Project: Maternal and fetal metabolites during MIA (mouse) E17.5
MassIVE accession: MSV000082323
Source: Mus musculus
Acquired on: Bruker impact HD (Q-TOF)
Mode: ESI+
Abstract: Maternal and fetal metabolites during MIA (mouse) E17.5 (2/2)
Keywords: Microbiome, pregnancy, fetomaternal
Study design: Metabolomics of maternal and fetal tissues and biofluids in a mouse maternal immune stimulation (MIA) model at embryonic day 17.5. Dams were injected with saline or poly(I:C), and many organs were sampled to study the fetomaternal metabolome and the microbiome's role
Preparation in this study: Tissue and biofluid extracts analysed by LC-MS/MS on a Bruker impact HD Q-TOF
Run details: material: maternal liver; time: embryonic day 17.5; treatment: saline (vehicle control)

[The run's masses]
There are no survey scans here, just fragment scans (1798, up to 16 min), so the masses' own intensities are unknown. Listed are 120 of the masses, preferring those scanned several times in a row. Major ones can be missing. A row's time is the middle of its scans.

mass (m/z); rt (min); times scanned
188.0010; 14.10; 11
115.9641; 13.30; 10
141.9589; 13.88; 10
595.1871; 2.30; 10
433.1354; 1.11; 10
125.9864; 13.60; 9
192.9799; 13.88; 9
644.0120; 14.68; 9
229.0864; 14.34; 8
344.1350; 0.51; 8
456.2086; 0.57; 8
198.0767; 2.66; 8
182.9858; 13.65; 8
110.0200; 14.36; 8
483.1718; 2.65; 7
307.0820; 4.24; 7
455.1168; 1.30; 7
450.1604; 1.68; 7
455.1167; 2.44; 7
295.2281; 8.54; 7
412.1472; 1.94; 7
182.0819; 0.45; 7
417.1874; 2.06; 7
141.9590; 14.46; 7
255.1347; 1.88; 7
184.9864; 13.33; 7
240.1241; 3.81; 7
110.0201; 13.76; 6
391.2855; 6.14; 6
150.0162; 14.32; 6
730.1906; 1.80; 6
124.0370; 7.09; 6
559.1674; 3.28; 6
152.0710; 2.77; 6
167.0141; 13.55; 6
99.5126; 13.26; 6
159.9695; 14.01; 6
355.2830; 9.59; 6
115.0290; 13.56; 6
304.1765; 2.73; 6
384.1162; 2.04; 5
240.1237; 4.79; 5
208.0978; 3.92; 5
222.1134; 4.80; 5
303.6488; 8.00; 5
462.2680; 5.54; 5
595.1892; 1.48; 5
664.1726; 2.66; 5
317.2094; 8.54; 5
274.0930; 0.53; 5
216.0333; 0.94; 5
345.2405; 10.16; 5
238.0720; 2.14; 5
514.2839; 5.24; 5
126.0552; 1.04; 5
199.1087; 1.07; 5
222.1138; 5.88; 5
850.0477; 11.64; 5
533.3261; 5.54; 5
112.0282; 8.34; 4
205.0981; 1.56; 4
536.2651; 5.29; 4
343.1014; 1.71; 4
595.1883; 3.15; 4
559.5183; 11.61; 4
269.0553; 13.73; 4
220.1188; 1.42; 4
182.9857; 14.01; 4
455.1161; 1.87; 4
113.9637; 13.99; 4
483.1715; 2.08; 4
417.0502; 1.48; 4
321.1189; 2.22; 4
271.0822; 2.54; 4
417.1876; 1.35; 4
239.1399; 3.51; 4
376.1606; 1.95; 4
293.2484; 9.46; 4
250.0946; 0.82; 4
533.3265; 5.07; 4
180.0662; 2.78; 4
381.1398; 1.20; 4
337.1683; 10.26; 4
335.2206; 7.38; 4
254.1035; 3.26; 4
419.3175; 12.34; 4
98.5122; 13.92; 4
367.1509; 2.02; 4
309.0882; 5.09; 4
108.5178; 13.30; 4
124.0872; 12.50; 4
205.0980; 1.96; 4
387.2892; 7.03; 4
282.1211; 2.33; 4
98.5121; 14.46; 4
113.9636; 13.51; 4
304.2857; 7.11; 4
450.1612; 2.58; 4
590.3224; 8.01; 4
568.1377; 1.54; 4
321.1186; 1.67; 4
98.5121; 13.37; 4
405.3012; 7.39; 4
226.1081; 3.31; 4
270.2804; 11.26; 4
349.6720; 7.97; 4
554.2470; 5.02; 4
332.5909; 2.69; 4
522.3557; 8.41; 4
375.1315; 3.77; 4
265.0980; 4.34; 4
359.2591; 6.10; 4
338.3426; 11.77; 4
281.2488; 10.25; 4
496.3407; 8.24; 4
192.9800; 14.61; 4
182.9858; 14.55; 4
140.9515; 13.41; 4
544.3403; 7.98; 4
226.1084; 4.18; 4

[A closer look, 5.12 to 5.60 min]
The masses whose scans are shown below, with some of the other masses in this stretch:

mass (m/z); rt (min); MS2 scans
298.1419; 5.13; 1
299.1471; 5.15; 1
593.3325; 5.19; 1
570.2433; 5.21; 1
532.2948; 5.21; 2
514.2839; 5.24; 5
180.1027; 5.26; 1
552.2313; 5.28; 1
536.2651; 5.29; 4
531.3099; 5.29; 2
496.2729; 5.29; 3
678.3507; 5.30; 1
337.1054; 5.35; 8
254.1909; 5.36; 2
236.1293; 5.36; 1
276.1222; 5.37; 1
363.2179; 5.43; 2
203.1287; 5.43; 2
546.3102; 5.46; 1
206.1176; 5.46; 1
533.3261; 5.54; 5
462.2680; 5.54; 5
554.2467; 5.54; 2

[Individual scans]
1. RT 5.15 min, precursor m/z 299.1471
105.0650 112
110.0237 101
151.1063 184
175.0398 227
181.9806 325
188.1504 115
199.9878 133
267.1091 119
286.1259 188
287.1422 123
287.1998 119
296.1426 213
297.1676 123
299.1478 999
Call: Fragments with one fitting formula: 110.0237 C5H4NO2+.

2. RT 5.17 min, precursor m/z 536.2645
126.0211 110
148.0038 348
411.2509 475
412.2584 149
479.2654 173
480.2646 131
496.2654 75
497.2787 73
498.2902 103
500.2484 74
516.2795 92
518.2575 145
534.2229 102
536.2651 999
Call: Ion C26H43NNaO7S+, likely [M+Na]+ of C26H43NO7S; structure open. This scan alone may not settle the call.
Assigned peaks: m/z 536.2651 precursor; m/z 518.2575 C26H41NNaO6S+ (loss of H2O); m/z 412.2584 C24H37NaO4+•; m/z 411.2509 C24H36NaO4+

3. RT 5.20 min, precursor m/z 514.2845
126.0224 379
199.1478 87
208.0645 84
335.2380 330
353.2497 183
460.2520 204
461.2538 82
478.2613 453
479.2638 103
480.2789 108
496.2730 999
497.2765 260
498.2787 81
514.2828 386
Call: Comes out with scan 2, and together they fit one molecule, C26H43NO7S, as [M+Na]+ there and [M+H]+ here. That would make the ion C26H44NO7S+.
Assigned peaks: m/z 514.2828 precursor; m/z 496.2730 C26H42NO6S+ (loss of H2O); m/z 478.2613 C26H40NO5S+ (loss of 2 H2O); m/z 460.2520 C26H38NO4S+ (loss of 3 H2O); m/z 335.2380 C24H31O+; m/z 208.0645 C7H14NO4S+; m/z 199.1478 C15H19+; m/z 126.0224 C2H8NO3S+

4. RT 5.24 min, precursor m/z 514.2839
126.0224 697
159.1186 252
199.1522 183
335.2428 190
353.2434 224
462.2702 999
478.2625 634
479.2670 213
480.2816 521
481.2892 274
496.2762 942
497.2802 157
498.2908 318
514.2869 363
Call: Appears at about the same time as scan 2, and together they fit one molecule, C26H43NO7S, as [M+Na]+ there and [M+H]+ here. The ion is then C26H44NO7S+.
Assigned peaks: m/z 514.2869 precursor; m/z 496.2762 C26H42NO6S+ (loss of H2O); m/z 478.2625 C26H40NO5S+ (loss of 2 H2O); m/z 335.2428 C17H35O6+; m/z 199.1522 C12H23S+; m/z 126.0224 C2H8NO3S+

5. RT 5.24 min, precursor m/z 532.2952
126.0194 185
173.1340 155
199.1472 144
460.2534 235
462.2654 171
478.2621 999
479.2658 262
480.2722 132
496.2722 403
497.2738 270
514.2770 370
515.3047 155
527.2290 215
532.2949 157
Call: Composition C26H46NO8S+; not identified further.
Candidates for C26H45NO8S [M+H]+, with the chance of each: CC(CCC(=O)NCCS(=O)(=O)O)C1CCC2(O)C3C(O)CC4CC(O)CC(O)C4(C)C3CCC12C, p=0.10; CCC12CCC(O)CC1C(O)C(O)C1C3CCC(C(C)CCC(=O)NCCS(=O)(=O)O)C3C(O)CC12, p=0.06; CC(CCC(=O)NCCS(=O)(=O)O)C1CCC2C3C(O)CC4C(O)C(O)CCC4(C)C3CC(O)C12C, p=0.03; other, p=0.81
Assigned peaks: m/z 496.2722 C26H42NO6S+ (loss of 2 H2O); m/z 478.2621 C26H40NO5S+ (loss of 3 H2O); m/z 460.2534 C26H38NO4S+; m/z 126.0194 C5H4NO3+

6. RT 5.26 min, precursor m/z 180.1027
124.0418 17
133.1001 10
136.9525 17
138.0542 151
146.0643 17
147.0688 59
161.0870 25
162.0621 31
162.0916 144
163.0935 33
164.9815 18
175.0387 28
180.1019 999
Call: Composition C10H14NO2+; not identified further. This scan alone may not settle the call.

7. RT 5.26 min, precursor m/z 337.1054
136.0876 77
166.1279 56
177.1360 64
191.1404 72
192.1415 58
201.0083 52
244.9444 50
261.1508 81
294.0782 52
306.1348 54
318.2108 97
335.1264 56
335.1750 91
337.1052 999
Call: Tentative composition C18H18NaO5+. This scan alone may not settle the call.

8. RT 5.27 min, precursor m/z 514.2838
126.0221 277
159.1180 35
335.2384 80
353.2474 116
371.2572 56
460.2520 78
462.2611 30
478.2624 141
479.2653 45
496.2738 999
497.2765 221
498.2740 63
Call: Appears at about the same time as scan 2, and together they fit one molecule, C26H43NO7S, as [M+Na]+ there and [M+H]+ here. That would make the ion C26H44NO7S+.
Assigned peaks: m/z 496.2738 C26H42NO6S+ (loss of H2O); m/z 478.2624 C26H40NO5S+ (loss of 2 H2O); m/z 460.2520 C26H38NO4S+ (loss of 3 H2O); m/z 371.2572 C24H35O3+; m/z 353.2474 C24H33O2+; m/z 335.2384 C24H31O+; m/z 126.0221 C2H8NO3S+

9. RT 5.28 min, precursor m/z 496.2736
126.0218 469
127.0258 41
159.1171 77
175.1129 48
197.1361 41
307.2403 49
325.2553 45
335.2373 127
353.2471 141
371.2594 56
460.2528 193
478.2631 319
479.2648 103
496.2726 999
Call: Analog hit: taurohyocholic acid | CC(CCC(=O)NCCS(=O)(=O)O)C1CCC2C3C(O)C(O)C4CC(O)CCC4(C)C3CCC12C | [M+H-H2O]+ | delta -2.0157 | -H2. That gives C26H42NO6S+. The link is tentative.
Assigned peaks: m/z 496.2726 precursor; m/z 478.2631 C26H40NO5S+ (loss of H2O); m/z 460.2528 C26H38NO4S+ (loss of 2 H2O); m/z 353.2471 C24H33O2+; m/z 335.2373 C24H31O+; m/z 197.1361 C12H21S+; m/z 175.1129 C12H15O+; m/z 159.1171 C12H15+; m/z 126.0218 C2H8NO3S+

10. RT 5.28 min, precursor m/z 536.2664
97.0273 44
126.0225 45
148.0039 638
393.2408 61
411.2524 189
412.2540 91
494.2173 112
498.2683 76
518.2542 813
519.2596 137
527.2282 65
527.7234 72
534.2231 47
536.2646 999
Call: Tentatively CC(CCC(=O)NCCS(=O)(=O)O)C1CCC2C3C(O)CC4CC(O)CCC4(C)C3CC(=O)C12C or a related isomer (C26H43NO7S, [M+Na]+).
Assigned peaks: m/z 536.2646 precursor; m/z 518.2542 C26H41NNaO6S+ (loss of H2O); m/z 494.2173 C23H37NNaO7S+ (loss of C3H6); m/z 411.2524 C24H36NaO4+; m/z 126.0225 C2H8NO3S+

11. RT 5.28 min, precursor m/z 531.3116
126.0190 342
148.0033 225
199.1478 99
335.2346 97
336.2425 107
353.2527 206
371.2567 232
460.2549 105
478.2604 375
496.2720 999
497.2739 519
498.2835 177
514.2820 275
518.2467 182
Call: Appears at about the same time as scan 10, and the two masses fit one molecule, C26H43NO7S, as [M+Na]+ there and [M+NH4]+ here. That would make the ion C26H47N2O7S+.
Candidates for C26H43NO7S [M+NH4]+, with the chance of each: 7-oxo-taurodeoxycholate, CC(CCC(=O)NCCS(=O)(=O)O)C1CCC2C3C(=O)CC4CC(O)CCC4(C)C3CC(O)C12C, p=0.30; other, p=0.70
Assigned peaks: m/z 514.2820 C26H44NO7S+ (loss of NH3); m/z 496.2720 C26H42NO6S+ (loss of H2O + NH3); m/z 478.2604 C26H40NO5S+ (loss of 2 H2O + NH3); m/z 460.2549 C26H38NO4S+; m/z 336.2425 C19H32N2O3+•; m/z 335.2346 C19H31N2O3+; m/z 199.1478 C15H19+; m/z 126.0190 C5H4NO3+

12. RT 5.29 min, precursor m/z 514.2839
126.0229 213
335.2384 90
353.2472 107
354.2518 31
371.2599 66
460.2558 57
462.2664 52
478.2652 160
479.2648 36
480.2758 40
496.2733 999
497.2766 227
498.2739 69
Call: Appears at about the same time as scan 10, and together they fit one molecule, C26H43NO7S, as [M+Na]+ there and [M+H]+ here. The ion is then C26H44NO7S+.
Candidates for C26H43NO7S [M+H]+, with the chance of each: CC(CCC(=O)NCCS(=O)(=O)O)C1CCC2C3C(=O)C(O)C4CC(O)CCC4(C)C3CCC12C (in silico), p=0.11; 7-oxo-taurodeoxycholate, CC(CCC(=O)NCCS(=O)(=O)O)C1CCC2C3C(=O)CC4CC(O)CCC4(C)C3CC(O)C12C, p=0.09; other, p=0.80
Assigned peaks: m/z 496.2733 C26H42NO6S+ (loss of H2O); m/z 478.2652 C26H40NO5S+ (loss of 2 H2O); m/z 371.2599 C24H35O3+; m/z 353.2472 C24H33O2+; m/z 335.2384 C24H31O+; m/z 126.0229 C2H8NO3S+

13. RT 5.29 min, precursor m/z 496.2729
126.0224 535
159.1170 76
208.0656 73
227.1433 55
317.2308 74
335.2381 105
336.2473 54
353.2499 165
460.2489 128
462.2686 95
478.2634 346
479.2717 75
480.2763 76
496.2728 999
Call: Composition C26H42NO6S+; not identified further.
Assigned peaks: m/z 496.2728 precursor; m/z 479.2717 C26H41NO5S+•; m/z 478.2634 C26H40NO5S+ (loss of H2O); m/z 336.2473 C21H36OS+•; m/z 335.2381 C24H31O+; m/z 317.2308 C21H33S+; m/z 227.1433 C16H19O+; m/z 159.1170 C12H15+; m/z 126.0224 C2H8NO3S+

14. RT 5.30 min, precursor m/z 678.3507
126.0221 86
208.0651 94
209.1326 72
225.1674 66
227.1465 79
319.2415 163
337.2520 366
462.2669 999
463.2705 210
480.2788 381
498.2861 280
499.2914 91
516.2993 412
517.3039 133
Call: Tentatively CC(CCC(=O)NCCS(=O)(=O)O)C1CCC2C3C(O)CC4CC(OC5OC(CO)C(O)C(O)C5O)CCC4(C)C3CC(O)C12C or a related isomer (C32H55NO12S, [M+H]+).
Candidates for C32H55NO12S [M+H]+, with the chance of each: CC(CCC(=O)NCCS(=O)(=O)O)C1CCC2C3C(O)CC4CC(OC5OC(CO)C(O)C(O)C5O)CCC4(C)C3CC(O)C12C, p=0.12; other, p=0.88
Assigned peaks: m/z 516.2993 C26H46NO7S+; m/z 498.2861 C29H40NO6+; m/z 337.2520 C24H33O+; m/z 319.2415 C24H31+; m/z 227.1465 C13H23OS+; m/z 225.1674 C14H25S+; m/z 209.1326 C16H17+; m/z 208.0651 C7H14NO4S+; m/z 126.0221 C2H8NO3S+

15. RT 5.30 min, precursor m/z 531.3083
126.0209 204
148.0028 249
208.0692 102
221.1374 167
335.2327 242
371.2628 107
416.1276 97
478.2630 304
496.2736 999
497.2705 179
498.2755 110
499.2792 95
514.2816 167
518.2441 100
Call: Comes out with scan 10, and together they fit one molecule, C26H43NO7S, as [M+Na]+ there and [M+NH4]+ here. The ion is then C26H47N2O7S+.
Candidates for C26H43NO7S [M+NH4]+, with the chance of each: 7-oxo-taurodeoxycholate, CC(CCC(=O)NCCS(=O)(=O)O)C1CCC2C3C(=O)CC4CC(O)CCC4(C)C3CC(O)C12C, p=0.22; other, p=0.78
Assigned peaks: m/z 514.2816 C26H44NO7S+ (loss of NH3); m/z 497.2705 C25H41N2O6S+; m/z 496.2736 C26H42NO6S+ (loss of H2O + NH3); m/z 478.2630 C26H40NO5S+ (loss of 2 H2O + NH3); m/z 371.2628 C21H39O3S+; m/z 335.2327 C19H31N2O3+

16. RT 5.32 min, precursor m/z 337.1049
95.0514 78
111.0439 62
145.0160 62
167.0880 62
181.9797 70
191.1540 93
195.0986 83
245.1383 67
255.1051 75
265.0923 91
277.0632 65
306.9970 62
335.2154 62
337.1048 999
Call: Tentative composition C18H18NaO5+. This scan alone may not settle the call.

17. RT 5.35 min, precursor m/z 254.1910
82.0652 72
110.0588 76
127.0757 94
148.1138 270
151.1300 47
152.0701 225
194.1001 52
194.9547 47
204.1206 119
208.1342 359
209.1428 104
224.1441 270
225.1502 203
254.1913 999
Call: Tentative composition C18H24N+. This scan alone may not settle the call.

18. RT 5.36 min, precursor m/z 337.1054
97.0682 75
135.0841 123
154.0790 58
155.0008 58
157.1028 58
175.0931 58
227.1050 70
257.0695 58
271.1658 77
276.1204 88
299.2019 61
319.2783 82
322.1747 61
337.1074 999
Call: Tentative composition C18H18NaO5+. This scan alone may not settle the call.

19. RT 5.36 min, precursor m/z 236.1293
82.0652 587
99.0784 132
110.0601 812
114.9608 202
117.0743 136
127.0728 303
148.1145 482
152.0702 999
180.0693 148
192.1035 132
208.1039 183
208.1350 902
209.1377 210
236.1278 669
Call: Tentative composition C13H18NO3+.

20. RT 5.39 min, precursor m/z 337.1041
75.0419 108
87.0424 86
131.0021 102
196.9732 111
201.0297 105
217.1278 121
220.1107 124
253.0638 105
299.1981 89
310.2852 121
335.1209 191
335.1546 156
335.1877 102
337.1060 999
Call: Tentative composition C18H18NaO5+. This scan alone may not settle the call.

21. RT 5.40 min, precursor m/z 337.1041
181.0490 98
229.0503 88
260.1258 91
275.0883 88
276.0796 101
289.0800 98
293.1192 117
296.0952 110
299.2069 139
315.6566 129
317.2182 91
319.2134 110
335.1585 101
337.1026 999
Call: Not annotated.

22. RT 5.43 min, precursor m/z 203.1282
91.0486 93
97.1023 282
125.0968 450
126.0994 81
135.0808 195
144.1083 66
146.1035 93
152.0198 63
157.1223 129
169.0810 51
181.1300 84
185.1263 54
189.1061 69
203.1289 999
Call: Tentative composition C10H19O4+.
Assigned peaks: m/z 203.1289 precursor; m/z 157.1223 C9H17O2+ (loss of CH2O2); m/z 135.0808 C9H11O+; m/z 125.0968 C8H13O+ (loss of C2H6O3); m/z 97.1023 C7H13+

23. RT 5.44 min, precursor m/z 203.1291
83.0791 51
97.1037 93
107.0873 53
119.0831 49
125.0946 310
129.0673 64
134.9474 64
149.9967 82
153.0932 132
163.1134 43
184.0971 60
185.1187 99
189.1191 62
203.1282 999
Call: Tentative composition C10H19O4+. This scan alone may not settle the call.

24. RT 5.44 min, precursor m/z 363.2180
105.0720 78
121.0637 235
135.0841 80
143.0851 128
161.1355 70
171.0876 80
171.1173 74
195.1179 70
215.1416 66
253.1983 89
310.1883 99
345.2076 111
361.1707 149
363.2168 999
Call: Tentative composition C21H31O5+.

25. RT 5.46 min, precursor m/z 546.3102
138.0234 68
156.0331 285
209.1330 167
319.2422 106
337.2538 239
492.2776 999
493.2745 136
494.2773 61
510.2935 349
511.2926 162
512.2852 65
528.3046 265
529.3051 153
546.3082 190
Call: Tentatively CC(CCC(=O)NC(CO)CS(=O)(=O)O)C1CCC2C3C(O)CC4CC(O)CCC4(C)C3CC(O)C12C or a related isomer (C27H47NO8S, [M+H]+). Class: Steroids and steroid derivatives.
Candidates for C27H47NO8S [M+H]+, with the chance of each: CC(CCC(=O)NC(CO)CS(=O)(=O)O)C1CCC2C3C(O)CC4CC(O)CCC4(C)C3CC(O)C12C, p=0.29; CC(CCC(=O)NCC(O)CS(=O)(=O)O)C1CCC2C3C(O)CC4CC(O)CCC4(C)C3CC(O)C12C (in silico), p=0.06; other, p=0.65
Assigned peaks: m/z 546.3082 precursor; m/z 529.3051 C27H47NO7S+•; m/z 492.2776 C27H42NO5S+ (loss of 3 H2O); m/z 337.2538 C24H33O+; m/z 319.2422 C24H31+; m/z 209.1330 C16H17+; m/z 156.0331 C3H10NO4S+

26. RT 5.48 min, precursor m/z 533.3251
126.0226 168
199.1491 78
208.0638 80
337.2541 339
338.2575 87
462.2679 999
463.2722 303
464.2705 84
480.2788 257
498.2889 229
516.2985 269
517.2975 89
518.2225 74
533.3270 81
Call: Tentative: Taurocholic acid (C26H45NO7S, [M+NH4]+), CC(CCC(O)=NCCS(=O)(=O)O)C1CCC2C3C(O)CC4CC(O)CCC4(C)C3CC(O)C12C, or a close isomer.
Assigned peaks: m/z 533.3270 precursor; m/z 516.2985 C26H46NO7S+ (loss of NH3); m/z 498.2889 C26H44NO6S+ (loss of H2O + NH3); m/z 480.2788 C26H42NO5S+ (loss of 2 H2O + NH3); m/z 462.2679 C26H40NO4S+; m/z 208.0638 C7H14NO4S+; m/z 199.1491 C15H19+; m/z 126.0226 C2H8NO3S+

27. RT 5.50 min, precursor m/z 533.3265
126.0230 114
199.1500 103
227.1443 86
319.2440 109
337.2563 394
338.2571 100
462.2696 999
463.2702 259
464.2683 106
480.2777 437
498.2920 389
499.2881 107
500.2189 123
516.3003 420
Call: Formula C26H45NO7S, ion [M+NH4]+. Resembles Taurocholic acid (C1(O)CC2CC(O)CCC2(C)C2CC(O)C3(C)C(C(C)CCC(O)=NCCS(=O)(=O)O)CCC3C12) but not peak for peak; possibly an isomer.
Assigned peaks: m/z 516.3003 C26H46NO7S+ (loss of NH3); m/z 498.2920 C26H44NO6S+ (loss of H2O + NH3); m/z 480.2777 C26H42NO5S+ (loss of 2 H2O + NH3); m/z 462.2696 C26H40NO4S+; m/z 337.2563 C21H37OS+; m/z 319.2440 C24H31+; m/z 227.1443 C16H19O+; m/z 126.0230 C2H8NO3S+

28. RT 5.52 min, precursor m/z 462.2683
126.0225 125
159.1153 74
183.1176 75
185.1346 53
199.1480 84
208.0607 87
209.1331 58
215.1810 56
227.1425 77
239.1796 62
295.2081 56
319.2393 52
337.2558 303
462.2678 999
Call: Tentative composition C26H40NO4S+.
Assigned peaks: m/z 462.2678 precursor; m/z 337.2558 C21H37OS+; m/z 295.2081 C18H31OS+; m/z 239.1796 C18H23+; m/z 227.1425 C16H19O+; m/z 215.1810 C16H23+; m/z 209.1331 C16H17+; m/z 208.0607 C10H10NO4+; m/z 199.1480 C15H19+; m/z 183.1176 C14H15+; m/z 126.0225 C2H8NO3S+

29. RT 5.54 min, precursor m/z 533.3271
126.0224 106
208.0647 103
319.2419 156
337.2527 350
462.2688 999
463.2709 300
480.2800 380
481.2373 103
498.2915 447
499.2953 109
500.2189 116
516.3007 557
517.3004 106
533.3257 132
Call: C26H45NO7S, [M+NH4]+: Taurocholic acid or an isomer (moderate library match). CC(CCC(O)=NCCS(=O)(=O)O)C1CCC2C3C(O)CC4CC(O)CCC4(C)C3CC(O)C12C.
Assigned peaks: m/z 533.3257 precursor; m/z 516.3007 C26H46NO7S+ (loss of NH3); m/z 498.2915 C26H44NO6S+ (loss of H2O + NH3); m/z 480.2800 C26H42NO5S+ (loss of 2 H2O + NH3); m/z 462.2688 C26H40NO4S+; m/z 208.0647 C7H14NO4S+; m/z 126.0224 C2H8NO3S+

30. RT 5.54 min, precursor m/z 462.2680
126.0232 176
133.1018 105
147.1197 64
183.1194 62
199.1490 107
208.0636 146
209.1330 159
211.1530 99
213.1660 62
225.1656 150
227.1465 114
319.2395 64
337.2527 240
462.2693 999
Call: Tentative composition C26H40NO4S+.
Assigned peaks: m/z 462.2693 precursor; m/z 337.2527 C24H33O+; m/z 227.1465 C13H23OS+; m/z 211.1530 C13H23S+; m/z 209.1330 C16H17+; m/z 208.0636 C7H14NO4S+; m/z 199.1490 C15H19+; m/z 147.1197 C8H19S+; m/z 133.1018 C10H13+

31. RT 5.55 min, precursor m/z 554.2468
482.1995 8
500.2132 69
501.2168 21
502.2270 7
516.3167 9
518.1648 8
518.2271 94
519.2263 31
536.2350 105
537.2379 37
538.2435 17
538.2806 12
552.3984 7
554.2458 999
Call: Losses from the precursor: H2O to 536.2350, 2 H2O to 518.2271, 3 H2O to 500.2132.

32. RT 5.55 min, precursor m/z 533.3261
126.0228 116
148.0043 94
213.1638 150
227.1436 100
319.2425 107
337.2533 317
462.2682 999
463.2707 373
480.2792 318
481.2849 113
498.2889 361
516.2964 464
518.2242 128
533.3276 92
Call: [M+NH4]+ of C26H45NO7S; probably Taurocholic acid, CC(CCC(=O)NCCS(=O)(=O)O)C1CCC2C3C(O)CC4CC(O)CCC4(C)C3CC(O)C12C or a near isomer. Class: Steroids and steroid derivatives.
Candidates for C26H45NO7S [M+NH4]+, with the chance of each: Taurocholic acid, CC(CCC(=O)NCCS(=O)(=O)O)C1CCC2C3C(O)CC4CC(O)CCC4(C)C3CC(O)C12C, p=0.31; CC(CCC(=O)NCCS(=O)(=O)O)C1CCC2C3(O)CCC4CC(O)CCC4(C)C3CC(O)C12C, p=0.09; CC(CCC(=O)NCCS(=O)(=O)O)C1CCC2C3C(O)CC4CC(O)CCC4(C)C3(O)CCC12C, p=0.05; CC1CC(O)CC2CC(O)C3C(CC(O)C4(C)C(C(C)CCC(=O)NCCS(=O)(=O)O)CCC34)C12, p=0.05; CC(CCC(=O)NCCS(=O)(=O)O)C1C(O)CC2C3C(O)CC4CC(O)CCC4(C)C3CCC21C, p=0.04; other, p=0.46
Assigned peaks: m/z 533.3276 precursor; m/z 498.2889 C26H44NO6S+ (loss of H2O + NH3); m/z 480.2792 C26H42NO5S+ (loss of 2 H2O + NH3); m/z 462.2682 C26H40NO4S+; m/z 227.1436 C16H19O+; m/z 213.1638 C16H21+; m/z 126.0228 C2H8NO3S+

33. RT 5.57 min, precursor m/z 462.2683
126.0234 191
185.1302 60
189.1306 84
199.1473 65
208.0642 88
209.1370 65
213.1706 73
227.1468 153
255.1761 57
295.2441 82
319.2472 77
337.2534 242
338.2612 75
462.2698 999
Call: Composition C26H40NO4S+; not identified further.
Assigned peaks: m/z 462.2698 precursor; m/z 338.2612 C24H34O+•; m/z 337.2534 C24H33O+; m/z 319.2472 C21H35S+; m/z 295.2441 C22H31+; m/z 255.1761 C18H23O+; m/z 227.1468 C13H23OS+; m/z 209.1370 C13H21S+; m/z 208.0642 C7H14NO4S+; m/z 189.1306 C10H21OS+

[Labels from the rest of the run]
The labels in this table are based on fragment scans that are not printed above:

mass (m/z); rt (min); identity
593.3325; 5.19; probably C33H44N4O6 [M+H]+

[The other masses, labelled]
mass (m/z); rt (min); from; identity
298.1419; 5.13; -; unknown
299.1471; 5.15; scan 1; unknown
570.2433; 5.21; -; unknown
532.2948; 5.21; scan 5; C26H46NO8S+
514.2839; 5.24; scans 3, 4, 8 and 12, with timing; probably [M+H]+ of the molecule that gives 536.2651 (C26H43NO7S)
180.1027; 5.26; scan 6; probably C10H14NO2+
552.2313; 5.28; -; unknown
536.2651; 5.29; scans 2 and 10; tentatively CC(CCC(=O)NCCS(=O)(=O)O)C1CCC2C3C(O)CC4CC(O)CCC4(C)C3CC(=O)C12C or an isomer, C26H43NO7S [M+Na]+
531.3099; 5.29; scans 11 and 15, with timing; probably [M+NH4]+ of the molecule that gives 536.2651 (C26H43NO7S)
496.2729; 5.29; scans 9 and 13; C26H42NO6S+
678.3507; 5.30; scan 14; tentatively CC(CCC(=O)NCCS(=O)(=O)O)C1CCC2C3C(O)CC4CC(OC5OC(CO)C(O)C(O)C5O)CCC4(C)C3CC(O)C12C or an isomer, C32H55NO12S [M+H]+
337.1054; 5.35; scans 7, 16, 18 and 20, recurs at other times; tentatively C18H18NaO5+ (perhaps background, or a peak's tail)
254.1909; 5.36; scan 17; tentatively C18H24N+
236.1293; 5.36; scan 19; tentatively C13H18NO3+
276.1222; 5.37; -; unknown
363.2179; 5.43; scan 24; tentatively C21H31O5+
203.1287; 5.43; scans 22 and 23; tentatively C10H19O4+
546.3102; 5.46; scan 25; tentatively CC(CCC(=O)NC(CO)CS(=O)(=O)O)C1CCC2C3C(O)CC4CC(O)CCC4(C)C3CC(O)C12C or an isomer, C27H47NO8S [M+H]+
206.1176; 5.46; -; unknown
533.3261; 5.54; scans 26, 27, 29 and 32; likely Taurocholic acid or an isomer, C26H45NO7S [M+NH4]+
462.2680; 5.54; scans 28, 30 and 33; tentatively C26H40NO4S+
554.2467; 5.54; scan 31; unknown

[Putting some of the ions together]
- At 5.29 min, 3 masses probably come from one molecule, tentatively CC(CCC(=O)NCCS(=O)(=O)O)C1CCC2C3C(O)CC4CC(O)CCC4(C)C3CC(=O)C12C or an isomer (C26H43NO7S): 536.2651 [M+Na]+, 514.2839 [M+H]+ and 531.3099 [M+NH4]+.